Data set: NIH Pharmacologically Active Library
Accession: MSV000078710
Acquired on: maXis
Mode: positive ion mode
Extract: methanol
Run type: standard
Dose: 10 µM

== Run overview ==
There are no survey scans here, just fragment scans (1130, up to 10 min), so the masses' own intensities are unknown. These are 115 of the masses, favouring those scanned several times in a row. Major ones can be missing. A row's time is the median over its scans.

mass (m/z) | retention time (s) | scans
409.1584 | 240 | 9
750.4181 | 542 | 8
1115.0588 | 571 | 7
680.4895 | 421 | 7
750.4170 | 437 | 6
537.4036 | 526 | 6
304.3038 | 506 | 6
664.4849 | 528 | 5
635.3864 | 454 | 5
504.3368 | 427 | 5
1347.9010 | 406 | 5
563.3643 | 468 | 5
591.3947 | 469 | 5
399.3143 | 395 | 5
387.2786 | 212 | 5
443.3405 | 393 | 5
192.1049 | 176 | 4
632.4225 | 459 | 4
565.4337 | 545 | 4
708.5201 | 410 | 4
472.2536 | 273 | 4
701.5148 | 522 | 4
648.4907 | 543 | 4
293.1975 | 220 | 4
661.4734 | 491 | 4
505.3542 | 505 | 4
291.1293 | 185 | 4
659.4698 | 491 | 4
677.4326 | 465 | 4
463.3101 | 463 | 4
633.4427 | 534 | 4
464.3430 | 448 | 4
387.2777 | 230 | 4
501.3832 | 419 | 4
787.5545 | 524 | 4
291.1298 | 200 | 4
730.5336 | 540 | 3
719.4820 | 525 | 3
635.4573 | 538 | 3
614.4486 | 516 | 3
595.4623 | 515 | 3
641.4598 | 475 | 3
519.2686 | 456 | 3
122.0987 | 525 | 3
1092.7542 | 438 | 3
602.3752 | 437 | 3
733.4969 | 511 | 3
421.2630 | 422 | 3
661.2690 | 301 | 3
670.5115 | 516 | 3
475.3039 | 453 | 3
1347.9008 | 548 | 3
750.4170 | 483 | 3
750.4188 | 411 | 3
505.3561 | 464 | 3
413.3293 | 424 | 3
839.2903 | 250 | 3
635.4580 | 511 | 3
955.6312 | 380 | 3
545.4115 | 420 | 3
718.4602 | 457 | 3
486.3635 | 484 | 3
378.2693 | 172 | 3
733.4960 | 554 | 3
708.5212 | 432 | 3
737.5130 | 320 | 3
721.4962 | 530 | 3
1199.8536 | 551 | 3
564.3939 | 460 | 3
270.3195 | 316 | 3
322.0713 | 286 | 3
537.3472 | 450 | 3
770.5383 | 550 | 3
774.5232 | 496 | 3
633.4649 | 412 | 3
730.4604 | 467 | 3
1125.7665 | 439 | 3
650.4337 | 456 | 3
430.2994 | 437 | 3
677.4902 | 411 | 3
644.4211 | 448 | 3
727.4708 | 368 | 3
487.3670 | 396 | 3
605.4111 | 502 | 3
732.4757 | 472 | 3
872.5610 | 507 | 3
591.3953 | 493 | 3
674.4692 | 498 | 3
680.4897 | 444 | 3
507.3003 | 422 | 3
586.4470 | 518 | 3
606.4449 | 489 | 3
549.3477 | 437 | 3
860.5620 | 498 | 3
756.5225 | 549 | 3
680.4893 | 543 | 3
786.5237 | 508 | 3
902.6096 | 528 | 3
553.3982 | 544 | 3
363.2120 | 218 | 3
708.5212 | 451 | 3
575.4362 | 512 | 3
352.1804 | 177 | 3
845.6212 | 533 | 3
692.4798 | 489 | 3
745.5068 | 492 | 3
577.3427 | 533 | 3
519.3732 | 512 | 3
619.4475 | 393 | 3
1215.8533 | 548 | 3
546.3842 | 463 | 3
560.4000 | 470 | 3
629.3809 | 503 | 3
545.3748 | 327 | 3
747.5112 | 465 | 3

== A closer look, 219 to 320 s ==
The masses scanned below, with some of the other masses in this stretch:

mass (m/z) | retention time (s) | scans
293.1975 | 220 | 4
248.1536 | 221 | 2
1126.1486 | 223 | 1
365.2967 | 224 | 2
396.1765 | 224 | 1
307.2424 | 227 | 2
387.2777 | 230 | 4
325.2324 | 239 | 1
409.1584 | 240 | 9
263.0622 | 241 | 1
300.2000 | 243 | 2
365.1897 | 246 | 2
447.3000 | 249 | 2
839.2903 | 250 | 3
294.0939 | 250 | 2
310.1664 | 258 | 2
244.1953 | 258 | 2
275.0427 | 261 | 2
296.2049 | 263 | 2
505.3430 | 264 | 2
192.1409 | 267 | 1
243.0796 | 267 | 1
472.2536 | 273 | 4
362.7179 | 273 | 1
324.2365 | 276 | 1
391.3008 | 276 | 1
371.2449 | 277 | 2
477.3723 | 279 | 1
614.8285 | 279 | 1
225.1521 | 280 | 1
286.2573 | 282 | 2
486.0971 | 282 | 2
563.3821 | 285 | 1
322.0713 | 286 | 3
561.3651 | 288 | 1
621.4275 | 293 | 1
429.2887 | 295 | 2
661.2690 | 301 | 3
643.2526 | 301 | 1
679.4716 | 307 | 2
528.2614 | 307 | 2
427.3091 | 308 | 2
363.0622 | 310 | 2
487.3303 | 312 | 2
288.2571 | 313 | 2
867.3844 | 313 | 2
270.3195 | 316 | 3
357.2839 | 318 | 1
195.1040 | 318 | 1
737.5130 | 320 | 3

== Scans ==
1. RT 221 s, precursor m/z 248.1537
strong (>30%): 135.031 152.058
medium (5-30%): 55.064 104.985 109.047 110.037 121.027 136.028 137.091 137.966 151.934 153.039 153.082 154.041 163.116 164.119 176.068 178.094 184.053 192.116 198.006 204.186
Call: Tentatively Nc1nc(OCC2CCCCC2)c2[nH]cnc2n1 or a related isomer (C12H17N5O, [M+H]+). This scan alone may not settle the call.
Candidates for C12H17N5O [M+H]+, with the chance of each:
0.31 Nc1nc(OCC2CCCCC2)c2[nH]cnc2n1
0.69 not listed
Peaks:
135.031 C5H3N4O+

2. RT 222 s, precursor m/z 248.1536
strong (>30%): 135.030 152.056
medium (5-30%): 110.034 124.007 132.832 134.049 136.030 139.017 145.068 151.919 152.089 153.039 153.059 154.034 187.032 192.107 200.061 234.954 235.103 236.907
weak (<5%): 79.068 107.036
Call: Tentatively Nc1nc(OCC2CCCCC2)c2[nH]cnc2n1 or a related isomer (C12H17N5O, [M+H]+). This scan alone may not settle the call.
Candidates for C12H17N5O [M+H]+, with the chance of each:
0.31 Nc1nc(OCC2CCCCC2)c2[nH]cnc2n1
0.69 not listed
Peaks:
152.056 C5H6N5O+ (loss of C7H12)
135.030 C5H3N4O+
110.034 C4H4N3O+
107.036 C4H3N4+

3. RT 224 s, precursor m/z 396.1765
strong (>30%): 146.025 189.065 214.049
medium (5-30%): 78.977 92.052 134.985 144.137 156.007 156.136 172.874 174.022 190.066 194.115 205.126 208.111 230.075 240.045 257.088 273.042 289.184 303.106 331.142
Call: Tentatively Ketanserin, O=C(c1ccc(F)cc1)C1CCN(CCn2c(=O)[nH]c3ccccc3c2=O)CC1 (C22H22FN3O3, [M+H]+).
Candidates for C22H22FN3O3 [M+H]+, with the chance of each:
0.56 Ketanserin, O=C(c1ccc(F)cc1)C1CCN(CCn2c(=O)[nH]c3ccccc3c2=O)CC1
0.44 not listed
Peaks:
240.045 C14H7FNO2+
214.049 C12H8NO3+
194.115 C11H16NO2+
92.052 C3H7FNO+

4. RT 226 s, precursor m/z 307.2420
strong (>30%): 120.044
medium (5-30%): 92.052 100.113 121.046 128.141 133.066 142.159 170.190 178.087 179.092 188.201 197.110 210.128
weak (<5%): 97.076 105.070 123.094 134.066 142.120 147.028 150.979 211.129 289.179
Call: Tentatively butacaine, CCCCN(CCCC)CCCOC(=O)c1ccc(N)cc1 (C18H30N2O2, [M+H]+).
Candidates for C18H30N2O2 [M+H]+, with the chance of each:
0.56 butacaine, CCCCN(CCCC)CCCOC(=O)c1ccc(N)cc1
0.44 not listed
Peaks:
188.201 C11H26NO+
178.087 C10H12NO2+
170.190 C11H24N+
142.159 C9H20N+
120.044 C7H6NO+
105.070 C8H9+
100.113 C6H14N+

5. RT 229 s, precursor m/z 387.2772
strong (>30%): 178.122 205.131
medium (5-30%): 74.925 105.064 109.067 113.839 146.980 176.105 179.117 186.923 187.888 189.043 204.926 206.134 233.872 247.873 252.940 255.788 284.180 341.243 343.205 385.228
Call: Tentative composition C20H36N4NaO2+. This scan alone may not settle the call.
Peaks:
343.205 C17H28N4NaO2+ (loss of C3H8)
178.122 C11H16NO+
105.064 C3H9N2O2+

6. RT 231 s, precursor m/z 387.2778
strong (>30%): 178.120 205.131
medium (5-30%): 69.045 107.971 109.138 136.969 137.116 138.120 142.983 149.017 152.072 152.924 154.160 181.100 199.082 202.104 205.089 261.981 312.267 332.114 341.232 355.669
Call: Tentative composition C20H36N4NaO2+. This scan alone may not settle the call.
Peaks:
341.232 C18H30N4NaO+ (loss of C2H6O)
199.082 C10H12N2NaO+
154.160 C10H20N+
152.072 C8H10NO2+
69.045 C3H5N2+

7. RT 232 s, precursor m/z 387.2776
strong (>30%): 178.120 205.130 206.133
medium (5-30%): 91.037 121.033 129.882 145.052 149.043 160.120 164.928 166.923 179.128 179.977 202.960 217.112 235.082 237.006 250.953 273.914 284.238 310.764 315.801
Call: Tentative composition C20H36N4NaO2+. This scan alone may not settle the call.
Peaks:
205.130 C10H18N2NaO+
149.043 C4H6N4NaO+
145.052 C7H5N4+

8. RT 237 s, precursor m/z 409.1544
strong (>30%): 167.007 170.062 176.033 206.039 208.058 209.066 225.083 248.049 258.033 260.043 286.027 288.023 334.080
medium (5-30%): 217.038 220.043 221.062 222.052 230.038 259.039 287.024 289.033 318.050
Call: Tentative composition C20H26ClN2O5+. This scan alone may not settle the call.

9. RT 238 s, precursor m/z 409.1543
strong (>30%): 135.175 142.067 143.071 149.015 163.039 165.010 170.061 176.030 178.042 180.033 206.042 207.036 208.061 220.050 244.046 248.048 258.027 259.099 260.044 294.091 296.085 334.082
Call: Tentatively amlodipine, CCOC(=O)C1=C(COCCN)NC(C)=C(C(=O)OC)C1c1ccccc1Cl (C20H25ClN2O5, [M+H]+). Likely class: Pyridines and derivatives.
Candidates for C20H25ClN2O5 [M+H]+, with the chance of each:
0.56 amlodipine, CCOC(=O)C1=C(COCCN)NC(C)=C(C(=O)OC)C1c1ccccc1Cl
0.04 CCOC(O)=C1C(COCCN)=NC(C)=C(C(=O)OC)C1c1ccccc1Cl
0.40 not listed
Peaks:
334.082 C17H17ClNO4+ (loss of C3H9NO)
296.085 C18H15ClNO+
259.099 C15H16ClN2+
248.048 C13H11ClNO2+
220.050 C12H11ClNO+
208.061 C10H10NO4+
206.042 C10H8NO4+
178.042 C10H9ClN+
170.061 C11H8NO+
165.010 C9H6ClO+
163.039 C9H7O3+
149.015 C9H6Cl+
143.071 C7H11O3+

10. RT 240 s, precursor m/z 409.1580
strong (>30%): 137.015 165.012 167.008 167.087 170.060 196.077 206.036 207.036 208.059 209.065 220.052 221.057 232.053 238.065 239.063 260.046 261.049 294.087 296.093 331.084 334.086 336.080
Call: Tentatively amlodipine, CCOC(=O)C1=C(COCCN)NC(C)=C(C(=O)OC)C1c1ccccc1Cl (C20H25ClN2O5, [M+H]+).
Candidates for C20H25ClN2O5 [M+H]+, with the chance of each:
0.56 amlodipine, CCOC(=O)C1=C(COCCN)NC(C)=C(C(=O)OC)C1c1ccccc1Cl
0.44 not listed
Peaks:
331.084 C17H16ClN2O3+
294.087 C15H17ClNO3+
260.046 C14H11ClNO2+
239.063 C10H11N2O5+
238.065 C12H13ClNO2+
232.053 C13H11ClNO+
220.052 C12H11ClNO+
208.059 C10H10NO4+
206.036 C11H9ClNO+
196.077 C13H10NO+
170.060 C11H8NO+
137.015 C8H6Cl+

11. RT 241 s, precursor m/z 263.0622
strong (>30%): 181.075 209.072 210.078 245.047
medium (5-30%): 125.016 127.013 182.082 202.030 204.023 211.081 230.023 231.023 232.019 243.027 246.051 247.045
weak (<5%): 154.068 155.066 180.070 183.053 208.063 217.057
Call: Probably not a sample metabolite as such: calcium adduct ion, CaC15H13NO+.

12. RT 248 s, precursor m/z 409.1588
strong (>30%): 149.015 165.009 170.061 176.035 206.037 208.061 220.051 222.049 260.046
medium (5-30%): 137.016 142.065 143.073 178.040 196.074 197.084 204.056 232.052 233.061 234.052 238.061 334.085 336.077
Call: Reads as metal adduct ion.

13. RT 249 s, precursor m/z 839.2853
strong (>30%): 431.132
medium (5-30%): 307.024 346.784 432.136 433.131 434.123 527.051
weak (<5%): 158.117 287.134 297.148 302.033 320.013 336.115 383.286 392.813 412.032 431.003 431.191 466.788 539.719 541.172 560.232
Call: Likely amlodipine, CCOC(=O)C1=C(COCCN)NC(C)=C(C(=O)OC)C1c1ccccc1Cl (C20H25ClN2O5, [2M+Na]+). This ion alone may not settle the call.
Peaks:
158.117 C8H16NO2+

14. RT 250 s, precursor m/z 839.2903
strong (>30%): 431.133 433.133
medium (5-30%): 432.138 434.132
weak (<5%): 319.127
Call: Tentatively amlodipine, CCOC(=O)C1=C(COCCN)NC(C)=C(C(=O)OC)C1c1ccccc1Cl (C20H25ClN2O5, [2M+Na]+). This ion alone may not settle the call.

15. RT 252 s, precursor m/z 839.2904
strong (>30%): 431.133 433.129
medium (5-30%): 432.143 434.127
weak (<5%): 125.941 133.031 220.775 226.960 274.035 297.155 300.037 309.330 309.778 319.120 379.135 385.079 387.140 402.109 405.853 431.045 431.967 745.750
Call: Tentatively amlodipine, CCOC(=O)C1=C(COCCN)NC(C)=C(C(=O)OC)C1c1ccccc1Cl (C20H25ClN2O5, [2M+Na]+). This ion alone may not settle the call.

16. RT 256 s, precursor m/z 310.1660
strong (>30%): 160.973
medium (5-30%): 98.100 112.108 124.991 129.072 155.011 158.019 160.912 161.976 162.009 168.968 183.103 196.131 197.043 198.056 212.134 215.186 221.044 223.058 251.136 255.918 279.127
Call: Tentative composition C20H24NS+. This scan alone may not settle the call. Some main peaks are unassigned, so the spectrum may be mixed.

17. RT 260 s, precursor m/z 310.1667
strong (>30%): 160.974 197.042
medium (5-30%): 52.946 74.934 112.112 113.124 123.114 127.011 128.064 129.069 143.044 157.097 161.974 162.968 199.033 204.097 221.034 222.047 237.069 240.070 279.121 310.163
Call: Tentative composition C20H24NS+. Some main peaks are unassigned, so the spectrum may be mixed.

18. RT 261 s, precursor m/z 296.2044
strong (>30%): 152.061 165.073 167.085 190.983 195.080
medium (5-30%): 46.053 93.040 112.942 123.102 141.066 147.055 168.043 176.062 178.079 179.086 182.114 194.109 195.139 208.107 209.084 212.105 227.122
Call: Tentative composition C20H26NO+. This scan alone may not settle the call.

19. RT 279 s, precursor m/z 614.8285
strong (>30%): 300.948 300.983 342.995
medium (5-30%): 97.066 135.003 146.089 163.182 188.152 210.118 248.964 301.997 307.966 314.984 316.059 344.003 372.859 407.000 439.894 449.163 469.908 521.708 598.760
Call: Reads as inorganic or metal-containing ion. This scan alone may not settle the call.

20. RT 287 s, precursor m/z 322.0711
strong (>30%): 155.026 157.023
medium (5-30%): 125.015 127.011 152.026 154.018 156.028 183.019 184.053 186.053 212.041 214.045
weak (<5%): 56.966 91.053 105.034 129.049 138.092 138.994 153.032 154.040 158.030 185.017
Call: Best structure, with high confidence: Clopidogrel, COC(=O)C(c1ccccc1Cl)N1CCc2sccc2C1 (C16H16ClNO2S, [M+H]+). Likely class: Carboxylic acids and derivatives.
Candidates for C16H16ClNO2S [M+H]+, with the chance of each:
0.96 Clopidogrel, COC(=O)C(c1ccccc1Cl)N1CCc2sccc2C1
0.04 not listed
Peaks:
214.045 C10H13ClNS+
186.053 C11H8NO2+
184.053 C9H11ClNO+
183.019 C9H8ClO2+ (piece *C(C(=O)OC)c1ccccc1Cl)
155.026 C8H8ClO+
152.026 C8H7ClN+
138.092 C8H12NO+
125.015 C7H6Cl+ chlorobenzyl

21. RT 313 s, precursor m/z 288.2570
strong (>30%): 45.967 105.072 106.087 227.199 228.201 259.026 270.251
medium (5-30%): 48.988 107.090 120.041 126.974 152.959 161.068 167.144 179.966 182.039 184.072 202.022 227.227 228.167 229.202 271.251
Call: Tentatively Lauryl diethanolamide, CCCCCCCCCCCC(=O)N(CCO)CCO or a related isomer (C16H33NO3, [M+H]+). Some main peaks are unassigned, so the spectrum may be mixed.

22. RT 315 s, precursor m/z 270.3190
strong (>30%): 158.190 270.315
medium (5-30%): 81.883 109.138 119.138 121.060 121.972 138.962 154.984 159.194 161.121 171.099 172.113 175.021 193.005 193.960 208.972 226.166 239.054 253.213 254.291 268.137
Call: Tentative composition C18H40N+. This scan alone may not settle the call.

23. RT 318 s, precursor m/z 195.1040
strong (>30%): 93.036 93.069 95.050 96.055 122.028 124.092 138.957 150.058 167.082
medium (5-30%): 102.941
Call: Tentative composition C11H15O3+. This scan alone may not settle the call. Some main peaks are unassigned, so the spectrum may be mixed.

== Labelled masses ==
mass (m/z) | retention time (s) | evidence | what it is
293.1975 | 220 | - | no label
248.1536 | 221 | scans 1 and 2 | tentatively Nc1nc(OCC2CCCCC2)c2[nH]cnc2n1 or an isomer, C12H17N5O [M+H]+
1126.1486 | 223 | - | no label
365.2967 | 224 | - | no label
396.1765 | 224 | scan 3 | tentatively Ketanserin, C22H22FN3O3 [M+H]+
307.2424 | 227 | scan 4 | tentatively butacaine, C18H30N2O2 [M+H]+
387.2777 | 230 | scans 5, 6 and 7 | tentatively C20H36N4NaO2+
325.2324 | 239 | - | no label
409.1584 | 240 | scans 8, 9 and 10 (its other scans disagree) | tentatively amlodipine, C20H25ClN2O5 [M+H]+
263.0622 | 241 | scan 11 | probably a calcium adduct ion
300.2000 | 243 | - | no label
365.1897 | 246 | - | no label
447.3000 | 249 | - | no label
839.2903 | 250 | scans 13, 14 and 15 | likely amlodipine, C20H25ClN2O5 [2M+Na]+
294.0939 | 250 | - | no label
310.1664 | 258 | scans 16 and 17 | tentatively C20H24NS+ (the spectrum may be mixed)
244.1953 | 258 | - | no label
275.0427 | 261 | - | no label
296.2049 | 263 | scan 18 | tentatively C20H26NO+
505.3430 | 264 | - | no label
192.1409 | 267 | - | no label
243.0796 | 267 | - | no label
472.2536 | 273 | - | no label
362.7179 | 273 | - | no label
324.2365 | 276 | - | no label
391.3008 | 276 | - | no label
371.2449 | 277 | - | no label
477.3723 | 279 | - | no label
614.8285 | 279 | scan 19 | probably an inorganic or metal-containing ion
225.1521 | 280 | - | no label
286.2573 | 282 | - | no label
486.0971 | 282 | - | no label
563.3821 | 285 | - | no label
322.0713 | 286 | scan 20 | Clopidogrel, C16H16ClNO2S [M+H]+
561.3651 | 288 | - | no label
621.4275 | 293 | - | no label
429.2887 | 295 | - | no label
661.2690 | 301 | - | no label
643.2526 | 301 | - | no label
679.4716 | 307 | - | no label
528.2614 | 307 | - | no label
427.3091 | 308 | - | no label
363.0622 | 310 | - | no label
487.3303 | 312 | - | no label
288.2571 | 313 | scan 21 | tentatively Lauryl diethanolamide or an isomer, C16H33NO3 [M+H]+ (the spectrum may be mixed), usually a lab contaminant
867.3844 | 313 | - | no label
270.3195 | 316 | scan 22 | tentatively C18H40N+
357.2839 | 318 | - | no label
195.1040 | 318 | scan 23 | tentatively C11H15O3+ (the spectrum may be mixed)
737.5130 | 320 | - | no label